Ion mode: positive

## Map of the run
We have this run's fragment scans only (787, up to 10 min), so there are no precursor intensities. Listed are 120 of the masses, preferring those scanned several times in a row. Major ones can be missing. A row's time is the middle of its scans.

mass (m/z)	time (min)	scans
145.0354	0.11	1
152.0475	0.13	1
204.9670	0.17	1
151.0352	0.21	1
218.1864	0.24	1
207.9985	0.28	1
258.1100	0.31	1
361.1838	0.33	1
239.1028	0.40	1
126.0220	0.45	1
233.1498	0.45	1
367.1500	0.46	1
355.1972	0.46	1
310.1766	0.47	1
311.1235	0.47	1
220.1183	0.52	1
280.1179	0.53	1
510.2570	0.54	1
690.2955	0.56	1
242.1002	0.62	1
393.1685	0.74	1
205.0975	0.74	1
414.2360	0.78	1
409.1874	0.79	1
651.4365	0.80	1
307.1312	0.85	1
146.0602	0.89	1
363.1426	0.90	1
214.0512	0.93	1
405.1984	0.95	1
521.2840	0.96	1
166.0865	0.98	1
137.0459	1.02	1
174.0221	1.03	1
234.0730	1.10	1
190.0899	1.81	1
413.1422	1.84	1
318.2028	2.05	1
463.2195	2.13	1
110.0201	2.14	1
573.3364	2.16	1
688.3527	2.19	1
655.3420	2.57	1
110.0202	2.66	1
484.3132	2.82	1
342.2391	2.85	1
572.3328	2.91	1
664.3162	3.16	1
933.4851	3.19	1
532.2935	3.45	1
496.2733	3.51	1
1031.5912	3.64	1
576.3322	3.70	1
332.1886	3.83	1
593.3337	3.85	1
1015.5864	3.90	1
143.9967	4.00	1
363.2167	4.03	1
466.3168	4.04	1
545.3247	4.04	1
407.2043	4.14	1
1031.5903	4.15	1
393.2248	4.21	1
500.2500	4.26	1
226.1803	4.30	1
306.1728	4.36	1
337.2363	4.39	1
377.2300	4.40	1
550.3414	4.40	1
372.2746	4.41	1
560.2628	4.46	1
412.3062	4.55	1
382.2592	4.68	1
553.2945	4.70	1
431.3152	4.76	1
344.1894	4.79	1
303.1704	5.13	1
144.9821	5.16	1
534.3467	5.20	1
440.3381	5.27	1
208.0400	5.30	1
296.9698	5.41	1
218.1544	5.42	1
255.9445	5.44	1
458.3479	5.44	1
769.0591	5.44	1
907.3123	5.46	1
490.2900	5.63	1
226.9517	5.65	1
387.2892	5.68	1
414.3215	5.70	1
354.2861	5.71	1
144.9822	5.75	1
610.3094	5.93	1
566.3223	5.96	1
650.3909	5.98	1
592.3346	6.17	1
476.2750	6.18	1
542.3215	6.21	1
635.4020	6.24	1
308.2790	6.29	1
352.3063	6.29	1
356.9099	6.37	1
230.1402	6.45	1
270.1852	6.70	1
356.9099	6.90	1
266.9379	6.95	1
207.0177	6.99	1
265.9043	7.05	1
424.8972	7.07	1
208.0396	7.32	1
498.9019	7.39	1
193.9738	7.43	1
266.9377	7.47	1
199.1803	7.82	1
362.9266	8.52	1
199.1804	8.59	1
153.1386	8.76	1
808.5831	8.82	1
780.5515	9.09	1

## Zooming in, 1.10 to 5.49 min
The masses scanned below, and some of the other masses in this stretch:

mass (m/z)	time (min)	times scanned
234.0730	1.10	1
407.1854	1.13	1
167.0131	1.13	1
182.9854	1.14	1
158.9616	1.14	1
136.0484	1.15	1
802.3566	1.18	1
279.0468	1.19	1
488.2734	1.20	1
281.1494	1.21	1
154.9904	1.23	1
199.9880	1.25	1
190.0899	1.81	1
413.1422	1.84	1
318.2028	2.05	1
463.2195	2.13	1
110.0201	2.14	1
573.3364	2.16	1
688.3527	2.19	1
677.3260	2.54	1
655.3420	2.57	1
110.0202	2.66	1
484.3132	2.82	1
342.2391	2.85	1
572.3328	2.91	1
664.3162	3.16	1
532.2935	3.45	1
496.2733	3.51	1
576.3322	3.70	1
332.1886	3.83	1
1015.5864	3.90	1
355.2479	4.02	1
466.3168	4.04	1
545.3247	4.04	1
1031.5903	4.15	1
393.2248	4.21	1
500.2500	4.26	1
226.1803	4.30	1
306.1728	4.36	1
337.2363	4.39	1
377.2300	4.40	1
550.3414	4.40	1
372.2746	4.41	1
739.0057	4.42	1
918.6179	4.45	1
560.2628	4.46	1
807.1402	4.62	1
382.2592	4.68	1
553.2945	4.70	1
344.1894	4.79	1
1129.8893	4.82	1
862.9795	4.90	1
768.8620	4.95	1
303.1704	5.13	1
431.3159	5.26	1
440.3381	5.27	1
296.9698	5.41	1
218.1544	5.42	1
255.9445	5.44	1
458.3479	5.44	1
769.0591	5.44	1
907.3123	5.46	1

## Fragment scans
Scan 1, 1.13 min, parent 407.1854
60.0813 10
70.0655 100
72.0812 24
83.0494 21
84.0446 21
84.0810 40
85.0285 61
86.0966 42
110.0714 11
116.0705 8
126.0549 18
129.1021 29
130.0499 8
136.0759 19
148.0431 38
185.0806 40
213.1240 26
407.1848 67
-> Low-mass fragments fit 136.0759 C8H10NO+, 130.0499 C5H8NO3+, 129.1021 C6H13N2O+, 126.0549 C6H8NO2+, 116.0705 C5H10NO2+, 110.0714 C5H8N3+, 86.0966 C5H12N+, 85.0285 C4H5O2+, 84.0810 C5H10N+, 84.0446 C4H6NO+, 83.0494 C5H7O+, 72.0812 C4H10N+, 70.0655 C4H8N+, 60.0813 C3H10N+. Ranked ion formulas (unconfirmed): C17H31N2O7S+, score 0.22.

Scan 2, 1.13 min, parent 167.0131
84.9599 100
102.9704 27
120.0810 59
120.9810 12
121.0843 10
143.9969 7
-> Reads as calcium adduct ion (CaC5H7N2O2+).

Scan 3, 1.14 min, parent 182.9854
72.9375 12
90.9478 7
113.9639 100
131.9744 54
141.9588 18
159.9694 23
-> Likely inorganic or metal-containing ion.

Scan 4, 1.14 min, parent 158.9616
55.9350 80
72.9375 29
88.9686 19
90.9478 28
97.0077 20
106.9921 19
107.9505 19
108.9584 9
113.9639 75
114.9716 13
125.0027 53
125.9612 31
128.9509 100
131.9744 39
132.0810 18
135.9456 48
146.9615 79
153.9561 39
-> Likely salt cluster ion.

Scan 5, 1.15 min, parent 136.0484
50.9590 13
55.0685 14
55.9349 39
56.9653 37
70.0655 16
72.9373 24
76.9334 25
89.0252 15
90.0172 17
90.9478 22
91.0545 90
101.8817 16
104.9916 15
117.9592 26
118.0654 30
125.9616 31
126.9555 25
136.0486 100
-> Likely inorganic or metal-containing ion. A better scan would help confirm this.

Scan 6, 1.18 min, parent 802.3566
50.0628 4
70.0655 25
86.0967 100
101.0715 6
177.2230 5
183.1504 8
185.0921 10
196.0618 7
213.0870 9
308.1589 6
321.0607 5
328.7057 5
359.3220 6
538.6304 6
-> C32H52N9O15+; most likely C32H51N9O15 as [M+H]+. No structure assigned. A better scan would help confirm this.
Annotated peaks: 70.0655 C4H8N+ | 86.0967 C5H12N+ | 101.0715 C4H9N2O+ | 183.1504 C10H19N2O+ | 185.0921 C8H13N2O3+ | 196.0618 C10H6N5+ | 213.0870 C9H13N2O4+ | 308.1589 C11H18N9O2+ | 321.0607 C15H13O8+
Possible structures for C32H51N9O15 [M+H]+ (probability): CCC(C)C(NC(=O)C1CCCN1C(=O)C(N)CC(=O)O)C(=O)NC(CCC(N)=O)C(=O)NC(CC(N)=O)C(=O)NC(C(=O)NC(CC(=O)O)C(=O)O)C(C)O (in silico), p=0.11 | other, p=0.89

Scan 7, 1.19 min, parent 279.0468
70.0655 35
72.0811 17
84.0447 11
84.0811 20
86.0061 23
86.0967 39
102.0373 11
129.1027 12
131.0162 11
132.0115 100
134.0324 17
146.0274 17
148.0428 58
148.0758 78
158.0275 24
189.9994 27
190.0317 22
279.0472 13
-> C9H15N2O4S2+; most likely C9H14N2O4S2 as [M+H]+. No structure assigned.
Annotated peaks: 70.0655 C4H8N+ | 72.0811 C4H10N+ | 84.0447 C4H6NO+ | 84.0811 C5H10N+ | 86.0061 C3H4NS+ | 86.0967 C5H12N+ | 102.0373 C4H8NS+ | 129.1027 C6H13N2O+ | 131.0162 C5H7O2S+ | 132.0115 C4H6NO2S+ | 146.0274 C5H8NO2S+ | 148.0428 C5H10NO2S+ | 148.0758 C9H10NO+ | 158.0275 C6H8NO2S+ | 189.9994 C6H8NO2S2+ | 279.0472 C9H15N2O4S2+ (precursor)
Possible structures for C9H14N2O4S2 [M+H]+ (probability): O=C(O)C1CSC(CC2NC(C(=O)O)CS2)N1 (in silico), p=0.20 | other, p=0.80

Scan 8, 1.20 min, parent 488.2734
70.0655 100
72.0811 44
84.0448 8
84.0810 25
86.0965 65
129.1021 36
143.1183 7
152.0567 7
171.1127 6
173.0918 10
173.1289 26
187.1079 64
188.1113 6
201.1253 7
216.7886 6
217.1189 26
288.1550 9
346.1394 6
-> Best ion formula, uncertain: C21H38N5O8+.
Annotated peaks: 70.0655 C4H8N+ | 72.0811 C4H10N+ | 84.0448 C4H6NO+ | 84.0810 C5H10N+ | 86.0965 C5H12N+ | 129.1021 C6H13N2O+ | 143.1183 C7H15N2O+ | 152.0567 C5H6N5O+ | 171.1127 C8H15N2O2+ | 173.0918 C7H13N2O3+ | 173.1289 C8H17N2O2+ | 187.1079 C8H15N2O3+ | 217.1189 C9H17N2O4+ | 288.1550 C12H22N3O5+

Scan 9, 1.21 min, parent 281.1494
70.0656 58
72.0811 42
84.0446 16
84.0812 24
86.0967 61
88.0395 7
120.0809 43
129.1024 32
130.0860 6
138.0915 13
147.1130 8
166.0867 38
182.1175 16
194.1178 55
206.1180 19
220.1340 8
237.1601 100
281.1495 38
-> Best ion formula, uncertain: C14H21N2O4+. A better scan would help confirm this.
Annotated peaks: 70.0656 C4H8N+ | 72.0811 C4H10N+ | 84.0446 C4H6NO+ | 84.0812 C5H10N+ | 86.0967 C5H12N+ | 88.0395 C3H6NO2+ | 120.0809 C8H10N+ | 129.1024 C6H13N2O+ | 130.0860 C6H12NO2+ | 138.0915 C8H12NO+ | 147.1130 C6H15N2O2+ | 166.0867 C9H12NO2+ | 182.1175 C10H16NO2+ | 194.1178 C11H16NO2+ | 206.1180 C12H16NO2+ | 220.1340 C13H18NO2+ | 237.1601 C13H21N2O2+ | 281.1495 C14H21N2O4+ (precursor)

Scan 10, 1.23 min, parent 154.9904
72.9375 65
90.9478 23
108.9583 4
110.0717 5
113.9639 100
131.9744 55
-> Likely inorganic or metal-containing ion.

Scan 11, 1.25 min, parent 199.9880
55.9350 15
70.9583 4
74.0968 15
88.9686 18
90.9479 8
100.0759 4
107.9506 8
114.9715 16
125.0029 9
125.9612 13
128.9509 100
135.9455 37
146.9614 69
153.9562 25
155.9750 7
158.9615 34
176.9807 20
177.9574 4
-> Likely inorganic or metal-containing ion.

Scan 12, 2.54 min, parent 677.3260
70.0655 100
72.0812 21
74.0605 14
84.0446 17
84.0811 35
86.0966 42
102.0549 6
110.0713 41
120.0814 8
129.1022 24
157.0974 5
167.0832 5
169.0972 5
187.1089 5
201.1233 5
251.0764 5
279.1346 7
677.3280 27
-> Best ion formula, uncertain: C28H46N8NaO10+. Another ion of the same compound would help confirm this.
Annotated peaks: 70.0655 C4H8N+ | 72.0812 C4H10N+ | 74.0605 C3H8NO+ | 84.0446 C4H6NO+ | 84.0811 C5H10N+ | 86.0966 C5H12N+ | 102.0549 C4H8NO2+ | 110.0713 C5H8N3+ | 120.0814 C8H10N+ | 129.1022 C6H13N2O+ | 157.0974 C7H13N2O2+ | 169.0972 C8H13N2O2+ | 201.1233 C9H17N2O3+ | 677.3280 C28H46N8NaO10+ (precursor)

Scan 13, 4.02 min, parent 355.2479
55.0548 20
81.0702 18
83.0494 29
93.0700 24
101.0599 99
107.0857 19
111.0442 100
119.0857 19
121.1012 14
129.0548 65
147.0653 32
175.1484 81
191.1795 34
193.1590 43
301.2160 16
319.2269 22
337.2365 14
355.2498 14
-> The ion is C20H35O5+.
Annotated peaks: 55.0548 C4H7+ | 81.0702 C6H9+ | 83.0494 C5H7O+ | 93.0700 C7H9+ | 101.0599 C5H9O2+ | 107.0857 C8H11+ | 111.0442 C6H7O2+ | 119.0857 C9H11+ | 121.1012 C9H13+ | 129.0548 C6H9O3+ | 147.0653 C6H11O4+ | 175.1484 C13H19+ | 191.1795 C14H23+ | 193.1590 C13H21O+ | 301.2160 C20H29O2+ | 319.2269 C20H31O3+ | 355.2498 C20H35O5+ (precursor)
Possible structures for C20H34O5 [M+H]+ (probability): CCCCCCC=CC1C(O)CC(O)C1CC(=O)CCCCC(=O)O, p=0.10 | CCCCCC(O)C=CC1CCC(O)C1CC(=O)CCCCC(=O)O (in silico), p=0.09 | 6-beta-Prostaglandin I1, CCCCCC(O)C=CC1C(O)CC2OC(CCCCC(=O)O)CC21, p=0.08 | other, p=0.73

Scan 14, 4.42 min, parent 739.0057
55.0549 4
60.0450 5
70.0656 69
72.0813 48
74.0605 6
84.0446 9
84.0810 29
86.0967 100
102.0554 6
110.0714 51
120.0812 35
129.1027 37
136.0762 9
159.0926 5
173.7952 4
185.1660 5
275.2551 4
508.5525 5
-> Low-mass fragments fit 136.0762 C8H10NO+, 129.1027 C6H13N2O+, 120.0812 C8H10N+, 110.0714 C5H8N3+, 102.0554 C4H8NO2+, 86.0967 C5H12N+, 84.0810 C5H10N+, 84.0446 C4H6NO+, 74.0605 C3H8NO+, 72.0813 C4H10N+, 70.0656 C4H8N+.

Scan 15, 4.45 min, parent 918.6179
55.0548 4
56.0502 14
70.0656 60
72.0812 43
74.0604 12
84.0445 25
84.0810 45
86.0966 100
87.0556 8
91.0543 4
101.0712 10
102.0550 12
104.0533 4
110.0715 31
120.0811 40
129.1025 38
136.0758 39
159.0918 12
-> Low-mass fragments fit 159.0918 C10H11N2+, 136.0758 C8H10NO+, 129.1025 C6H13N2O+, 120.0811 C8H10N+, 110.0715 C5H8N3+, 102.0550 C4H8NO2+, 101.0712 C4H9N2O+, 87.0556 C3H7N2O+, 86.0966 C5H12N+, 84.0810 C5H10N+, 84.0445 C4H6NO+, 74.0604 C3H8NO+, 72.0812 C4H10N+, 70.0656 C4H8N+, 56.0502 C3H6N+.

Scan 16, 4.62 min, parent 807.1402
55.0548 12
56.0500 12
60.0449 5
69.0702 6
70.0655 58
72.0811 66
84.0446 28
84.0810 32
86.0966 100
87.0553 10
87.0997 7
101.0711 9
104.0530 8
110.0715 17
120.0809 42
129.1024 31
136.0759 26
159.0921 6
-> Low-mass fragments fit 159.0921 C10H11N2+, 136.0759 C8H10NO+, 129.1024 C6H13N2O+, 120.0809 C8H10N+, 110.0715 C5H8N3+, 101.0711 C4H9N2O+, 87.0553 C3H7N2O+, 86.0966 C5H12N+, 84.0810 C5H10N+, 84.0446 C4H6NO+, 72.0811 C4H10N+, 70.0655 C4H8N+, 69.0702 C5H9+, 60.0449 C2H6NO+, 56.0500 C3H6N+, 55.0548 C4H7+.

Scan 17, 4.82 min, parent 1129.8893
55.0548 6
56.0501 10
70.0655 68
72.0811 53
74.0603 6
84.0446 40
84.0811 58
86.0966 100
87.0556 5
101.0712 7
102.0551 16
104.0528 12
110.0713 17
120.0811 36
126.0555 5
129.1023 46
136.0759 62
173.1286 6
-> Low-mass fragments fit 173.1286 C8H17N2O2+, 136.0759 C8H10NO+, 129.1023 C6H13N2O+, 120.0811 C8H10N+, 110.0713 C5H8N3+, 102.0551 C4H8NO2+, 101.0712 C4H9N2O+, 86.0966 C5H12N+, 84.0811 C5H10N+, 84.0446 C4H6NO+, 74.0603 C3H8NO+, 72.0811 C4H10N+, 70.0655 C4H8N+, 56.0501 C3H6N+, 55.0548 C4H7+.

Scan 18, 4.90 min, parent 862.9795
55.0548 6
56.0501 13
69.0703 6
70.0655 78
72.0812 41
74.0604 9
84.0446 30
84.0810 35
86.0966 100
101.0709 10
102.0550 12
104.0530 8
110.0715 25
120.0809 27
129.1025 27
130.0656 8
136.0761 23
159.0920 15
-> Low-mass fragments fit 159.0920 C10H11N2+, 136.0761 C8H10NO+, 130.0656 C9H8N+, 129.1025 C6H13N2O+, 120.0809 C8H10N+, 110.0715 C5H8N3+, 102.0550 C4H8NO2+, 101.0709 C4H9N2O+, 86.0966 C5H12N+, 84.0810 C5H10N+, 84.0446 C4H6NO+, 74.0604 C3H8NO+, 72.0812 C4H10N+, 70.0655 C4H8N+, 69.0703 C5H9+, 56.0501 C3H6N+, 55.0548 C4H7+.

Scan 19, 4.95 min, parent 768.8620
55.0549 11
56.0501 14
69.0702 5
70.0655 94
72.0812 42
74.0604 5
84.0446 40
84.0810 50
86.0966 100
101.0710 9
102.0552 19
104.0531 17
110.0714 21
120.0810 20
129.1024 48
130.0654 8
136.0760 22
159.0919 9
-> Low-mass fragments fit 159.0919 C10H11N2+, 136.0760 C8H10NO+, 130.0654 C9H8N+, 129.1024 C6H13N2O+, 120.0810 C8H10N+, 110.0714 C5H8N3+, 102.0552 C4H8NO2+, 101.0710 C4H9N2O+, 86.0966 C5H12N+, 84.0810 C5H10N+, 84.0446 C4H6NO+, 74.0604 C3H8NO+, 72.0812 C4H10N+, 70.0655 C4H8N+, 56.0501 C3H6N+, 55.0549 C4H7+.

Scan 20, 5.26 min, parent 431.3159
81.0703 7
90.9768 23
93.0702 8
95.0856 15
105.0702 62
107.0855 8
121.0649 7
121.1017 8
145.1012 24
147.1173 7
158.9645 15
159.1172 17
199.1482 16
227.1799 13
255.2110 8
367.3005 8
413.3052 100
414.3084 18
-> The ion is C27H43O4+. Class: Steroids and steroid derivatives.
Annotated peaks: 81.0703 C6H9+ | 93.0702 C7H9+ | 95.0856 C7H11+ | 105.0702 C8H9+ | 107.0855 C8H11+ | 121.0649 C8H9O+ | 121.1017 C9H13+ | 145.1012 C11H13+ | 147.1173 C11H15+ | 159.1172 C12H15+ | 199.1482 C15H19+ | 227.1799 C17H23+ | 255.2110 C19H27+ | 367.3005 C26H39O+ | 413.3052 C27H41O3+

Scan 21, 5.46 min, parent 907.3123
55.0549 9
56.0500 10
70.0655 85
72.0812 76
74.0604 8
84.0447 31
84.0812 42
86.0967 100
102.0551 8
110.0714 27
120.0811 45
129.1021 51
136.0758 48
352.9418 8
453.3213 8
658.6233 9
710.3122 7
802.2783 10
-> Low-mass fragments fit 136.0758 C8H10NO+, 129.1021 C6H13N2O+, 120.0811 C8H10N+, 110.0714 C5H8N3+, 102.0551 C4H8NO2+, 86.0967 C5H12N+, 84.0812 C5H10N+, 84.0447 C4H6NO+, 74.0604 C3H8NO+, 72.0812 C4H10N+, 70.0655 C4H8N+, 56.0500 C3H6N+, 55.0549 C4H7+.

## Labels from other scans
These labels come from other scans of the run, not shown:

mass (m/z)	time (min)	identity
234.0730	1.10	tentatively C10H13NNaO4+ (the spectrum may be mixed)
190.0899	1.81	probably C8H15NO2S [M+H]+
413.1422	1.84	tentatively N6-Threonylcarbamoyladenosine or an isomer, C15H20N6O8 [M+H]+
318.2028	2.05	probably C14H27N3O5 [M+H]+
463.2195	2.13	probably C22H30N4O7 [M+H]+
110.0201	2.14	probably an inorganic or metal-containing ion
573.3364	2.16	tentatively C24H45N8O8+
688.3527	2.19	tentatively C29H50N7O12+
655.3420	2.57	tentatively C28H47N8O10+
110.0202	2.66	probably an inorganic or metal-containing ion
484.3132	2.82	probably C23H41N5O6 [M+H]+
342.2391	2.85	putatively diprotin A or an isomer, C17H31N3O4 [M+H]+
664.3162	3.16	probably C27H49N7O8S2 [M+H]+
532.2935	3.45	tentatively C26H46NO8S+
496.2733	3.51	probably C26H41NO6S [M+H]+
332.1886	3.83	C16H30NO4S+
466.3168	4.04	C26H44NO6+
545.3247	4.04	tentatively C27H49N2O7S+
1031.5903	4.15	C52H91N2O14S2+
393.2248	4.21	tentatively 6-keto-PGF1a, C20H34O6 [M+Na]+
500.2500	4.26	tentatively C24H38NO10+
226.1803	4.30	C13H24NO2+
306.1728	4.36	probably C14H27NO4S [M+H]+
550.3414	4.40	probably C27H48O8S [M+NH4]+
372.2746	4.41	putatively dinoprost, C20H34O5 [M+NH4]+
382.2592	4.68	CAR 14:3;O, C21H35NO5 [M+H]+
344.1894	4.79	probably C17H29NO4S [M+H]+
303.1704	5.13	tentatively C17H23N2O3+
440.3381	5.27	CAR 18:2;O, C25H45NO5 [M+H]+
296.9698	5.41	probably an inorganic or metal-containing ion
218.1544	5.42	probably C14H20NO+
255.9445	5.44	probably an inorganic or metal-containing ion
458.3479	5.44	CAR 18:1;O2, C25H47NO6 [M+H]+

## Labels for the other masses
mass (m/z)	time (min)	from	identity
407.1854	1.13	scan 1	unknown
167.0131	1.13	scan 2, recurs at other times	probably a calcium adduct ion (perhaps background, or a peak's tail)
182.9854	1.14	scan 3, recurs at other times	probably an inorganic or metal-containing ion (perhaps background, or a peak's tail)
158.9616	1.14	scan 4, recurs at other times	probably a salt cluster ion (perhaps background, or a peak's tail)
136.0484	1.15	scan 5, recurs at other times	probably an inorganic or metal-containing ion (perhaps background, or a peak's tail)
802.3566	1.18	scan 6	probably C32H51N9O15 [M+H]+
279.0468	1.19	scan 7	probably C9H14N2O4S2 [M+H]+
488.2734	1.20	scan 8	tentatively C21H38N5O8+
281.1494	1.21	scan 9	tentatively C14H21N2O4+
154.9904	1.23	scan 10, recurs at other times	probably an inorganic or metal-containing ion (perhaps background, or a peak's tail)
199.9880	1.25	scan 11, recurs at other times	probably an inorganic or metal-containing ion (perhaps background, or a peak's tail)
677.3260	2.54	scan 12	tentatively C28H46N8NaO10+
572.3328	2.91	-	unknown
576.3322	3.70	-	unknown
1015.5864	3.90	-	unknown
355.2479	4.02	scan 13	C20H35O5+
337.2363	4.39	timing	probably [M+H-H2O]+ of the molecule that gives 372.2746 (putatively dinoprost)
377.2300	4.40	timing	probably [M+Na]+ of the molecule that gives 372.2746 (putatively dinoprost)
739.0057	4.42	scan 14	unknown
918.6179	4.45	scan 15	unknown
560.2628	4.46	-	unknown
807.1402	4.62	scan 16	unknown
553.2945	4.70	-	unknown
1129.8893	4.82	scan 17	unknown
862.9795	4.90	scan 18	unknown
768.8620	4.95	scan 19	unknown
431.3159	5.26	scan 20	C27H43O4+
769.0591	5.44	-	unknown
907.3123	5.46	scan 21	unknown

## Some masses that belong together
- At 4.41 min, 3 masses probably come from one molecule, putatively dinoprost (C20H34O5): 372.2746 [M+NH4]+, 377.2300 [M+Na]+ and 337.2363 [M+H-H2O]+.